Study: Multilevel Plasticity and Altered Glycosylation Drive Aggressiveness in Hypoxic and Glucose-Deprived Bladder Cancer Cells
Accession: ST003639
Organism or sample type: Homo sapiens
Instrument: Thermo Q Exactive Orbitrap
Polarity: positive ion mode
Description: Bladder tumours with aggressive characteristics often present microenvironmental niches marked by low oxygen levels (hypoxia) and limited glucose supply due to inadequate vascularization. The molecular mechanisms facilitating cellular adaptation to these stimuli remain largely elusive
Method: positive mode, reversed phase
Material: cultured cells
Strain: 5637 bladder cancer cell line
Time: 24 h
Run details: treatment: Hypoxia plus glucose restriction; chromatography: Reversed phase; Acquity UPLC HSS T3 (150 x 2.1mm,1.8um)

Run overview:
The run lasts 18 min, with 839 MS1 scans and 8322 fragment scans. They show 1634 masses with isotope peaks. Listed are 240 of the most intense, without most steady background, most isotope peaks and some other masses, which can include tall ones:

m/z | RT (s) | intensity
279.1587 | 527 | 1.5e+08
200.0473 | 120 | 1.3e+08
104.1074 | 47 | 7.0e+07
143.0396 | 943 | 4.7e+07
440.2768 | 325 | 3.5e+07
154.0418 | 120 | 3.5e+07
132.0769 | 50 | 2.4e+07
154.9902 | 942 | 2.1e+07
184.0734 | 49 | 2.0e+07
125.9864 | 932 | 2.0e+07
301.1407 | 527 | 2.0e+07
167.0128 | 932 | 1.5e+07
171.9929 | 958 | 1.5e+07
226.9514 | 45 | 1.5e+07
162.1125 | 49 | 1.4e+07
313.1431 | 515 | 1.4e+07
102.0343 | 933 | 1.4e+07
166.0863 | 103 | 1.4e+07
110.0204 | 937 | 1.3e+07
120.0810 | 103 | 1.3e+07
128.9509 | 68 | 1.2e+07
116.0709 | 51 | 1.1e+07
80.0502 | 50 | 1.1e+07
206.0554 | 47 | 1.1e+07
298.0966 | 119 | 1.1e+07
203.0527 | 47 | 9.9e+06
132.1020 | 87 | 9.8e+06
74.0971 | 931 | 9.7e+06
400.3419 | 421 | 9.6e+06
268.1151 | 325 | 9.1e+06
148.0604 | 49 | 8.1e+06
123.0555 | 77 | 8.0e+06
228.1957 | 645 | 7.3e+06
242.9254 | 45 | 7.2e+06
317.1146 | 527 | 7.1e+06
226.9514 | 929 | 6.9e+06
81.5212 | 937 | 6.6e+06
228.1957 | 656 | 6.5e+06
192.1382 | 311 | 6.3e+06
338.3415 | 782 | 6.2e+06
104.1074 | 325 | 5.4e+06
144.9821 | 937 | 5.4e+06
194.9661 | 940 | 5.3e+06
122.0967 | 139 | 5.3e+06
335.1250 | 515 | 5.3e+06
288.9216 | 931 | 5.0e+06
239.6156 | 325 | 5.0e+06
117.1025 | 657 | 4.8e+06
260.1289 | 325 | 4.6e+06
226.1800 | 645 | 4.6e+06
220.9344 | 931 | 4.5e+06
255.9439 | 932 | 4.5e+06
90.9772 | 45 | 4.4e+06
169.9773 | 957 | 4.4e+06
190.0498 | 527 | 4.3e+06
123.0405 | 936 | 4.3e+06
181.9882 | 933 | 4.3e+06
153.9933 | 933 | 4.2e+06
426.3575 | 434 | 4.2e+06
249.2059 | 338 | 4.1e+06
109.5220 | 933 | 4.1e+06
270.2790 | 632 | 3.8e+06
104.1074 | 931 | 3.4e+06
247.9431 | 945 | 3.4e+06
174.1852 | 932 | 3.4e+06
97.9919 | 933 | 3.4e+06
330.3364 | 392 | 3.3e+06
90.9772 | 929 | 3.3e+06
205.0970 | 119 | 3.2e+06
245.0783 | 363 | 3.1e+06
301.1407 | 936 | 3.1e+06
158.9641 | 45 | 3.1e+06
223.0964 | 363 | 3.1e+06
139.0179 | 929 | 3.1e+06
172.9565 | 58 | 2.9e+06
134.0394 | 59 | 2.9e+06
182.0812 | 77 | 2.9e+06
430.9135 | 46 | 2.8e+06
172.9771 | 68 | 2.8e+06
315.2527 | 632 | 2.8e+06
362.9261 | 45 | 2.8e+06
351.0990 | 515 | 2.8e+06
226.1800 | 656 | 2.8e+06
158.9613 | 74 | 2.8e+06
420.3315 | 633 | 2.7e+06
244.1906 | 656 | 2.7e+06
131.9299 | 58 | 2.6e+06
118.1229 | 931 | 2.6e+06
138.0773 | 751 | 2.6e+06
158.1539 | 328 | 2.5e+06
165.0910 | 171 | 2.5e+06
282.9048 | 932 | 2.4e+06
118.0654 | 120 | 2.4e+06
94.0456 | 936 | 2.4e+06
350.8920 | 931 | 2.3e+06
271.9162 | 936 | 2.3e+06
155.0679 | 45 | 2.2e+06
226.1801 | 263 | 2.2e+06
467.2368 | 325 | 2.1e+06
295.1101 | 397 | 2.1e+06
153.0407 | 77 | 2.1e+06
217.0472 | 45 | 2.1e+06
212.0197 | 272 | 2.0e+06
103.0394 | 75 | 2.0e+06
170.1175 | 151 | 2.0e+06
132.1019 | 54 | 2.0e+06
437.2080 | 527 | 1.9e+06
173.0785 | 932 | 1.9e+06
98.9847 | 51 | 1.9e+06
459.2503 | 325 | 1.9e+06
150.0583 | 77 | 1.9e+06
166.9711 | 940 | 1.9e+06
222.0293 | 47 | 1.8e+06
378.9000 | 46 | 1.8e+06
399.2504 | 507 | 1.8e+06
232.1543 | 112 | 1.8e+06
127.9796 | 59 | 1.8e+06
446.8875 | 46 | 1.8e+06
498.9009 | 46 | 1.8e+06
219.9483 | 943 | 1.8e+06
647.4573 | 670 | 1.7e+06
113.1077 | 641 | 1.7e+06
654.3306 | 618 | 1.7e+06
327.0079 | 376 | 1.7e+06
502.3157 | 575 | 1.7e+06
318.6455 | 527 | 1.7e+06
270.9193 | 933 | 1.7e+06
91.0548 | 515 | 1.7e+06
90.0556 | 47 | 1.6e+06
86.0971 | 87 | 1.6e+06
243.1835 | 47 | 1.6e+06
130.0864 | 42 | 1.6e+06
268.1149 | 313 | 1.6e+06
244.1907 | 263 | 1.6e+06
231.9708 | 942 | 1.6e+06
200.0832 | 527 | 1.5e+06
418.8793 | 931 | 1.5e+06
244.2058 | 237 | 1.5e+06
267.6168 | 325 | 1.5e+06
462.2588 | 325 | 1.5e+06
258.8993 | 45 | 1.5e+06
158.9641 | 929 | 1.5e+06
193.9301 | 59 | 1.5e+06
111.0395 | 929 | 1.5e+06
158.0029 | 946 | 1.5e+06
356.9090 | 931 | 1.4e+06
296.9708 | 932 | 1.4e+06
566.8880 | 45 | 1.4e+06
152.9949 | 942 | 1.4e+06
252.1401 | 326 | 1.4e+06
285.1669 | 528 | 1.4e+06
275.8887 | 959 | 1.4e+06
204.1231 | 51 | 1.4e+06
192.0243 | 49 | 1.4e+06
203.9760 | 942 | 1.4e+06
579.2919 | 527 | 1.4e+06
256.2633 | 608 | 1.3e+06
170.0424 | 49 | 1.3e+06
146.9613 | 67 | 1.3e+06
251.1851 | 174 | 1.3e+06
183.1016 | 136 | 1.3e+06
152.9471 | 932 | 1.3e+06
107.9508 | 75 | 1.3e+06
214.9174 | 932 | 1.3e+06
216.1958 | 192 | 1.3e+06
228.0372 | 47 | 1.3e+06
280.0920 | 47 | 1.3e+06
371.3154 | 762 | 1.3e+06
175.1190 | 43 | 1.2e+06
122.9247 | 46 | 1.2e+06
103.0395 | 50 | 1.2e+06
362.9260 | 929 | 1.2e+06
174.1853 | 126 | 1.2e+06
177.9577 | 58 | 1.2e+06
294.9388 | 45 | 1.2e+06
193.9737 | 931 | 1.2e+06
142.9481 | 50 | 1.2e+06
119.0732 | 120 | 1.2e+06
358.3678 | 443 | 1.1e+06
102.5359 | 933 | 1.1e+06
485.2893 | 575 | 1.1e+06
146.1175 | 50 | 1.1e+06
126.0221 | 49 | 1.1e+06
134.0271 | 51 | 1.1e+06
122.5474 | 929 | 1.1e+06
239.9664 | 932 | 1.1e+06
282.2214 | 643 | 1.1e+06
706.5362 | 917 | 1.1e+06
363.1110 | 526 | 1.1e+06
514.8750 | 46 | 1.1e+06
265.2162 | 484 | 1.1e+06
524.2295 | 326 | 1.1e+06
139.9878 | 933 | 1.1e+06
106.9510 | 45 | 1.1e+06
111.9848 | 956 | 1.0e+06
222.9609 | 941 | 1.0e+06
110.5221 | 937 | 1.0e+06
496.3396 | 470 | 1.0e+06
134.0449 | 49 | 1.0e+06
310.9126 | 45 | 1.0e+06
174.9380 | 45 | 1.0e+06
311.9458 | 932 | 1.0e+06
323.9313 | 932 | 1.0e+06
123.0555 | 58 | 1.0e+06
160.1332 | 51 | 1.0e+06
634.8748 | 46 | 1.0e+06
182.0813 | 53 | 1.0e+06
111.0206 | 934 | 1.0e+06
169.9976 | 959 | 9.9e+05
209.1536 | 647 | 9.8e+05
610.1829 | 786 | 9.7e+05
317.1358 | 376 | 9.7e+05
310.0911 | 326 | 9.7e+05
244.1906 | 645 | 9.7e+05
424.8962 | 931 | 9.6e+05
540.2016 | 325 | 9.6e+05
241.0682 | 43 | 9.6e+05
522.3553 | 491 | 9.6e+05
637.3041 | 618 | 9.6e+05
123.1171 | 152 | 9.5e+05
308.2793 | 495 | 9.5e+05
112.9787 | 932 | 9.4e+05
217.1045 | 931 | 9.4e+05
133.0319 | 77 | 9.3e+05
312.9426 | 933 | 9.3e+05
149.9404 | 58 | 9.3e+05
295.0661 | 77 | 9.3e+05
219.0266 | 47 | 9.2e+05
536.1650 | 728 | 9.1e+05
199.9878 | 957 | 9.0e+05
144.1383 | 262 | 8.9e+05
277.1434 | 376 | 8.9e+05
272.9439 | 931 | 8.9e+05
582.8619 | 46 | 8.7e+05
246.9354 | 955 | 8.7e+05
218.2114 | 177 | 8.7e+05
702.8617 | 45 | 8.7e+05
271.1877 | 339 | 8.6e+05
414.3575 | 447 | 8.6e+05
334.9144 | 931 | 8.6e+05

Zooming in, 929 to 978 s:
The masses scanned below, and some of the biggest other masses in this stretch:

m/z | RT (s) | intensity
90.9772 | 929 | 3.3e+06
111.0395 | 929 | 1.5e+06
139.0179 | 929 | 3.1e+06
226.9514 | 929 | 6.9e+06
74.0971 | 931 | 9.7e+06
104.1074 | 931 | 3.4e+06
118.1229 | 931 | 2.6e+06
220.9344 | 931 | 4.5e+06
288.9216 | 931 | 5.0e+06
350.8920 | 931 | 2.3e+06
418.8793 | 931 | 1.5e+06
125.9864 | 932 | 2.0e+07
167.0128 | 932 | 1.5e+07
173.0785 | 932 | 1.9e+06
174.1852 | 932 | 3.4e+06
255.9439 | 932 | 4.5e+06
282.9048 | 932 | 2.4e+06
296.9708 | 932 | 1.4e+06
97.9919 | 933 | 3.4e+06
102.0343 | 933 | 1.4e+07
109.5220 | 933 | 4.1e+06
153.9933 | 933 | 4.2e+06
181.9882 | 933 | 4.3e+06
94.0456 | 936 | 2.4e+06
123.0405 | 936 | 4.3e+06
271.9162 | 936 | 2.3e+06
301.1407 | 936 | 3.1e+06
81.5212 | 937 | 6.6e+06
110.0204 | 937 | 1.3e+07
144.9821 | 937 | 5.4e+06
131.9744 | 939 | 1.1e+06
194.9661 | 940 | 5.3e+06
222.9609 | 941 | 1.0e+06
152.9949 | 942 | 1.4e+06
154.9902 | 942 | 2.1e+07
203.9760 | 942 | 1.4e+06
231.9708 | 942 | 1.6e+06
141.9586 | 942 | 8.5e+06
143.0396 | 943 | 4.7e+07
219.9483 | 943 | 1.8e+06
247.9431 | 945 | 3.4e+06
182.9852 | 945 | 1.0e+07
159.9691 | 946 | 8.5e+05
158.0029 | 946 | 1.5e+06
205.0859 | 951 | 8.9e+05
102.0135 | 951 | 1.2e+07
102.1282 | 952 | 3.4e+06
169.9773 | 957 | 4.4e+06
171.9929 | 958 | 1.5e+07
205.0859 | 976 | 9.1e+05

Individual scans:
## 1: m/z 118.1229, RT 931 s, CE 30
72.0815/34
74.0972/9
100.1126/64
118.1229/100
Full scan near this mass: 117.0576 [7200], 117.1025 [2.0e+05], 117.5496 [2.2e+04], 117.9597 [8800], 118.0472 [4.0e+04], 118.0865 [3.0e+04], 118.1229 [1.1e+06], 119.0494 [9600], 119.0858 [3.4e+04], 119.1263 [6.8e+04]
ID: The ion is C6H16NO+. Likely class: Organonitrogen compounds. May be an in-source fragment.

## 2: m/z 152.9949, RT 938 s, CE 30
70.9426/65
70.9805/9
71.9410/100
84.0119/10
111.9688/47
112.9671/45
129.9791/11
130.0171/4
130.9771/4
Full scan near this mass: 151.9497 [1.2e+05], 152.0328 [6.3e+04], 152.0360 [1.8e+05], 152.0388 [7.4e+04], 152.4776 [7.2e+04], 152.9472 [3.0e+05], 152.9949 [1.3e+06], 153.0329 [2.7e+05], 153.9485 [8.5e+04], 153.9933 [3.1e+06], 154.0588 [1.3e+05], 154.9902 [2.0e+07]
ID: Likely inorganic or metal-containing ion.

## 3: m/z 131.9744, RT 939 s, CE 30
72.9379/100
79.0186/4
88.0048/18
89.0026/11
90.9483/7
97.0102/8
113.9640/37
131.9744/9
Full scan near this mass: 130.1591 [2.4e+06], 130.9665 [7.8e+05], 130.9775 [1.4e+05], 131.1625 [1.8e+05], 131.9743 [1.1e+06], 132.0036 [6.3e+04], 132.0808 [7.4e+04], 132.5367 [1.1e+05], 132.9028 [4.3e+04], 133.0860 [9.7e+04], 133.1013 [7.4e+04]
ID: Reads as iron adduct ion (FeC2H6NO2+).

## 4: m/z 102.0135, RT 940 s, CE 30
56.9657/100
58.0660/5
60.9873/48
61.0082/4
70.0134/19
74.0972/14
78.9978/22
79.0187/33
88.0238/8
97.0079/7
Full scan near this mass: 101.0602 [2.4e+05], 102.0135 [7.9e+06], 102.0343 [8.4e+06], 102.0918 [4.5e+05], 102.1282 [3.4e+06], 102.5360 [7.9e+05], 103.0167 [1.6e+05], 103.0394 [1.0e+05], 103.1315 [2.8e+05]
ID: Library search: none. No confident formula. The spectrum may be mixed.

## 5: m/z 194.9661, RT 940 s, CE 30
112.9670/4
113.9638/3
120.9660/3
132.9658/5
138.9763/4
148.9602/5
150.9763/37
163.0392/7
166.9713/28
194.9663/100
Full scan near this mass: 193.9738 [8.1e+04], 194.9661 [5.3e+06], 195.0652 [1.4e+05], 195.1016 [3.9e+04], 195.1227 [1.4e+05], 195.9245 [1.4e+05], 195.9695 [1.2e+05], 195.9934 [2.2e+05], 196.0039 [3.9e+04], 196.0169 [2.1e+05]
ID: Likely inorganic or metal-containing ion.

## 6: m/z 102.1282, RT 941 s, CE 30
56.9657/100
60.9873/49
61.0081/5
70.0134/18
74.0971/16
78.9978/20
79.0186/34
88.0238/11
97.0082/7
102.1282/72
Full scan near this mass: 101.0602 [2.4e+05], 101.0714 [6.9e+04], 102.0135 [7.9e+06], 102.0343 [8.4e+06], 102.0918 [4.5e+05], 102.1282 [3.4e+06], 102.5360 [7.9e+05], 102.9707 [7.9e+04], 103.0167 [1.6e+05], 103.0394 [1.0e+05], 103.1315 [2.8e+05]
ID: Tentative composition C6H16N+. A better scan would help confirm this. Some main peaks are unassigned, so the spectrum may be mixed. The spectrum may be mixed.

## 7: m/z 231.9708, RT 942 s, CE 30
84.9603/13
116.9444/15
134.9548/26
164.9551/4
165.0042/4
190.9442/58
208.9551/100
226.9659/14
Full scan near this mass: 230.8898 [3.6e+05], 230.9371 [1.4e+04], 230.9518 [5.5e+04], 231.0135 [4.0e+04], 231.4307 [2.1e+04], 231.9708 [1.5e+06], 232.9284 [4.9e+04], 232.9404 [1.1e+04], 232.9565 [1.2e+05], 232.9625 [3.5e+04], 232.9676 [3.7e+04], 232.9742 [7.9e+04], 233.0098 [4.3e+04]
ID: Likely inorganic or metal-containing ion.

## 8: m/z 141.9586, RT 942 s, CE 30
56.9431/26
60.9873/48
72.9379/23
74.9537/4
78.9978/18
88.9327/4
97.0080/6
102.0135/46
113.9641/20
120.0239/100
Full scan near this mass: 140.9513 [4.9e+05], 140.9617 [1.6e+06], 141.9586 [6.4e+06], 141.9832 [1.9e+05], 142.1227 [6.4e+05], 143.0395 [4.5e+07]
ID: Likely inorganic or metal-containing ion.

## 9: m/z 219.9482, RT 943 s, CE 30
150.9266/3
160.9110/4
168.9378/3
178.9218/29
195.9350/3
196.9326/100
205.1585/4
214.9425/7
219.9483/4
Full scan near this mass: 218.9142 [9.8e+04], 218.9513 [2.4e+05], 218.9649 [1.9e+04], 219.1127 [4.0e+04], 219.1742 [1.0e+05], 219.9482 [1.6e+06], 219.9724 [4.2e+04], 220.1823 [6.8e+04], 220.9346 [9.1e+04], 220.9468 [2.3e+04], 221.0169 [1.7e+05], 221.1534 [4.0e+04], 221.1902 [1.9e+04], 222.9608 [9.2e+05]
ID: Likely inorganic or metal-containing ion.

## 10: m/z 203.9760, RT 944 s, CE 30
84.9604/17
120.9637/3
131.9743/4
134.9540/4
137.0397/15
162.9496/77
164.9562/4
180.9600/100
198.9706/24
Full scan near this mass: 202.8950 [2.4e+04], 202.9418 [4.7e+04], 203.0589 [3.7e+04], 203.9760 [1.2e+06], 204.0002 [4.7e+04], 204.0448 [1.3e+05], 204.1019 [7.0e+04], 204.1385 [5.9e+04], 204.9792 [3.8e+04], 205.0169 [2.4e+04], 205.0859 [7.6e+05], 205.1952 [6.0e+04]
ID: Likely inorganic or metal-containing ion.

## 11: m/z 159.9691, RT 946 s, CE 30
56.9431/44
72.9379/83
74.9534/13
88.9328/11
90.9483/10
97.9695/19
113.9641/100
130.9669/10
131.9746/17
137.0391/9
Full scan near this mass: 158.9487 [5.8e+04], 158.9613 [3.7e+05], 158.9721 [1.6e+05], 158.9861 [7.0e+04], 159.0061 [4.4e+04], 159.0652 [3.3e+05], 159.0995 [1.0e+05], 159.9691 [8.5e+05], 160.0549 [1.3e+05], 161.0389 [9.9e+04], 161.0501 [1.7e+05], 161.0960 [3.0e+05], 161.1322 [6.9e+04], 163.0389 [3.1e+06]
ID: Likely inorganic or metal-containing ion.

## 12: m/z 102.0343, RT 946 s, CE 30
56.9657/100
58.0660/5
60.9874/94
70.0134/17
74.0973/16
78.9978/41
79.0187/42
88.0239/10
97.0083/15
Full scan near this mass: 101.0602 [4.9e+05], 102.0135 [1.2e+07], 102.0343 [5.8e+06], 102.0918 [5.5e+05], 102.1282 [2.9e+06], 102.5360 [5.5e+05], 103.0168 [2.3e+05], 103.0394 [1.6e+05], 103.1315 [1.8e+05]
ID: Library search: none. No confident formula. The spectrum may be mixed.

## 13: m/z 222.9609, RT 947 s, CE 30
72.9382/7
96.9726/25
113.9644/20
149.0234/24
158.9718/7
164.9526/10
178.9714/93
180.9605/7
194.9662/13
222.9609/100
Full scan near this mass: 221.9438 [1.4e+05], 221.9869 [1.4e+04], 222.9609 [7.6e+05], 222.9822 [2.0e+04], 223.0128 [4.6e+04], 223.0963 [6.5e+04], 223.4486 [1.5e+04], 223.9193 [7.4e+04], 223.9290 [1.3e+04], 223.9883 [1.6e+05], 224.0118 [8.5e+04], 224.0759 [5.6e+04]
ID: Likely inorganic or metal-containing ion.

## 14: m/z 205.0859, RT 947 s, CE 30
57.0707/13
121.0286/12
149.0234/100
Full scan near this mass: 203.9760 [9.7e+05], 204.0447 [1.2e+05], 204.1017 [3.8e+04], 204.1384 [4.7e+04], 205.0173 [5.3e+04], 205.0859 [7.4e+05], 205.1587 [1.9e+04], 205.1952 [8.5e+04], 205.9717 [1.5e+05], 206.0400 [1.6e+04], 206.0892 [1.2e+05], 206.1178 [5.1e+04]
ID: The ion is C12H13O3+. Likely class: Benzene and substituted derivatives.

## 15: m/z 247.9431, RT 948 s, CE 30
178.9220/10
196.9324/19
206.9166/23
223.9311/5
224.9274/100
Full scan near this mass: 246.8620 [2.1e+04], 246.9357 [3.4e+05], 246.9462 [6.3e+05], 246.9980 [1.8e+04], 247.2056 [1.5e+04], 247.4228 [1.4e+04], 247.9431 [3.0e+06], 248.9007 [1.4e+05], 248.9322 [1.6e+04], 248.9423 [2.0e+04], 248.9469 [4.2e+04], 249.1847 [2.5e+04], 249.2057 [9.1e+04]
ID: Likely inorganic or metal-containing ion.

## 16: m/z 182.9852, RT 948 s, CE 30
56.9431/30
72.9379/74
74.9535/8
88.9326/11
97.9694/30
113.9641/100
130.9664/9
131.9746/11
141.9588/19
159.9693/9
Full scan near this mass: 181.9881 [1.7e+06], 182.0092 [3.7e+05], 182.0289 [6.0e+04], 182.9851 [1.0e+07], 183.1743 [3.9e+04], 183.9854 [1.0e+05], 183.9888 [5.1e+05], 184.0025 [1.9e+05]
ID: Likely inorganic or metal-containing ion.

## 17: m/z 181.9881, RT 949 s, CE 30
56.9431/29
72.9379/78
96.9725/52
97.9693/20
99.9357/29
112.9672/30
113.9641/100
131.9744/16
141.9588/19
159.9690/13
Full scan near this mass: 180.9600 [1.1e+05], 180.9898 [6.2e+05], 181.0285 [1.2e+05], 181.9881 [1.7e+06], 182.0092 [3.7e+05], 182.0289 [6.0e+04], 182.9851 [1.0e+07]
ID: Likely inorganic or metal-containing ion.

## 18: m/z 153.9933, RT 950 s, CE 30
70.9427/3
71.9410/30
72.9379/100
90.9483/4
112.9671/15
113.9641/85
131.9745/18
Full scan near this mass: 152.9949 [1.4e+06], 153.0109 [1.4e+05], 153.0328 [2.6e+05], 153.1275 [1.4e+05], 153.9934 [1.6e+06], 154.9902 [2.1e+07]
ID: Likely inorganic or metal-containing ion.

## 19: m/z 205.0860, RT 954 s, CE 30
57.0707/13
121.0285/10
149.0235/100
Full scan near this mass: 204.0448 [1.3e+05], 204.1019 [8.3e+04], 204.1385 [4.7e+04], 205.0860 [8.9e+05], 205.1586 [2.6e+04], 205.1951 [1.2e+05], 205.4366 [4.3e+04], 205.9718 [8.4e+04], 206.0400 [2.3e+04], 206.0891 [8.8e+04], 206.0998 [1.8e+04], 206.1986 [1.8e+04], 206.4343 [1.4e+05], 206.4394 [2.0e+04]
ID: The ion is C12H13O3+. Likely class: Benzene and substituted derivatives.

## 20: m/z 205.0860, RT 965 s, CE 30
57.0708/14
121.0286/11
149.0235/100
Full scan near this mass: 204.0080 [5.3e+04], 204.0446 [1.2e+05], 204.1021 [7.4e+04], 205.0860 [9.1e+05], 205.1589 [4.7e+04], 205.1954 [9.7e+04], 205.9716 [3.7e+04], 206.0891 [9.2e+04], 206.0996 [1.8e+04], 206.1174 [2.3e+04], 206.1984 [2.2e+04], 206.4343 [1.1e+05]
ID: The ion is C12H13O3+. Likely class: Benzene and substituted derivatives.

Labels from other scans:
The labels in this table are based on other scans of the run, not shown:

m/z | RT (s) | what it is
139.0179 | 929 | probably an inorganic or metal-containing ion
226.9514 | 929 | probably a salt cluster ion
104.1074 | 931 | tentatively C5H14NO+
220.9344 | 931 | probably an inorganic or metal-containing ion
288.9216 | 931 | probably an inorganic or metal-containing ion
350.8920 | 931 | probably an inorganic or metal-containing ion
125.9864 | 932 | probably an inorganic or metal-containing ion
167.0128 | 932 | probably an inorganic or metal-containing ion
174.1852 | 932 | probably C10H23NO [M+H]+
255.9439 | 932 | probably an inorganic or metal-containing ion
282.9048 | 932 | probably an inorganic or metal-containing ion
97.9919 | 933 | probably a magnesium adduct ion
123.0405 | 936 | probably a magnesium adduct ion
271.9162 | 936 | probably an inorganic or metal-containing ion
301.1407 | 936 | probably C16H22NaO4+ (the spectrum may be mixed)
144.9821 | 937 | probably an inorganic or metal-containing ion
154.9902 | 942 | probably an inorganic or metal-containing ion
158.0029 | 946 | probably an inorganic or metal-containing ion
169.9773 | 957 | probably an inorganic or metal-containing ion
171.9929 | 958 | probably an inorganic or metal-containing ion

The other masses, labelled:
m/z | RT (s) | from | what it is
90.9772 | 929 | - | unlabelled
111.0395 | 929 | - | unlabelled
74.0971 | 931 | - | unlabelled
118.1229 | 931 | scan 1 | C6H16NO+
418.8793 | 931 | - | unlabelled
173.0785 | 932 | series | probably a PEG-type polymer or detergent, one of a series 44.026 Da apart in neutral mass
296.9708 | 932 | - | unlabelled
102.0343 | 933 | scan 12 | unlabelled
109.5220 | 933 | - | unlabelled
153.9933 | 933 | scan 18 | probably an inorganic or metal-containing ion
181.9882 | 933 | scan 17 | probably an inorganic or metal-containing ion
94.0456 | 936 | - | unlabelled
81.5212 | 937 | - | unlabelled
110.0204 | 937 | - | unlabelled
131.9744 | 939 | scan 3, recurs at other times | probably an iron adduct ion (perhaps background, or a peak's tail)
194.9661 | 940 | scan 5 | probably an inorganic or metal-containing ion
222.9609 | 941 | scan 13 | probably an inorganic or metal-containing ion
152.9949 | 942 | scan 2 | probably an inorganic or metal-containing ion
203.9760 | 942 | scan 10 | probably an inorganic or metal-containing ion
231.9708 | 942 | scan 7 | probably an inorganic or metal-containing ion
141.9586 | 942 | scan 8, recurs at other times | probably an inorganic or metal-containing ion (perhaps background, or a peak's tail)
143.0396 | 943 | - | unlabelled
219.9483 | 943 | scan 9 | probably an inorganic or metal-containing ion
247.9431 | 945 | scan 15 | probably an inorganic or metal-containing ion
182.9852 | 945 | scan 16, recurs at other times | probably an inorganic or metal-containing ion (perhaps background, or a peak's tail)
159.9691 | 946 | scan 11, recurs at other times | probably an inorganic or metal-containing ion (perhaps background, or a peak's tail)
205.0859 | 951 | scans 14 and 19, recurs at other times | C12H13O3+ (perhaps background, or a peak's tail)
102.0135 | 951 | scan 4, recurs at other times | unlabelled (perhaps background, or a peak's tail)
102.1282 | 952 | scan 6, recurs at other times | tentatively C6H16N+ (the spectrum may be mixed) (perhaps background, or a peak's tail)
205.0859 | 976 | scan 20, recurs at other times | C12H13O3+ (perhaps background, or a peak's tail)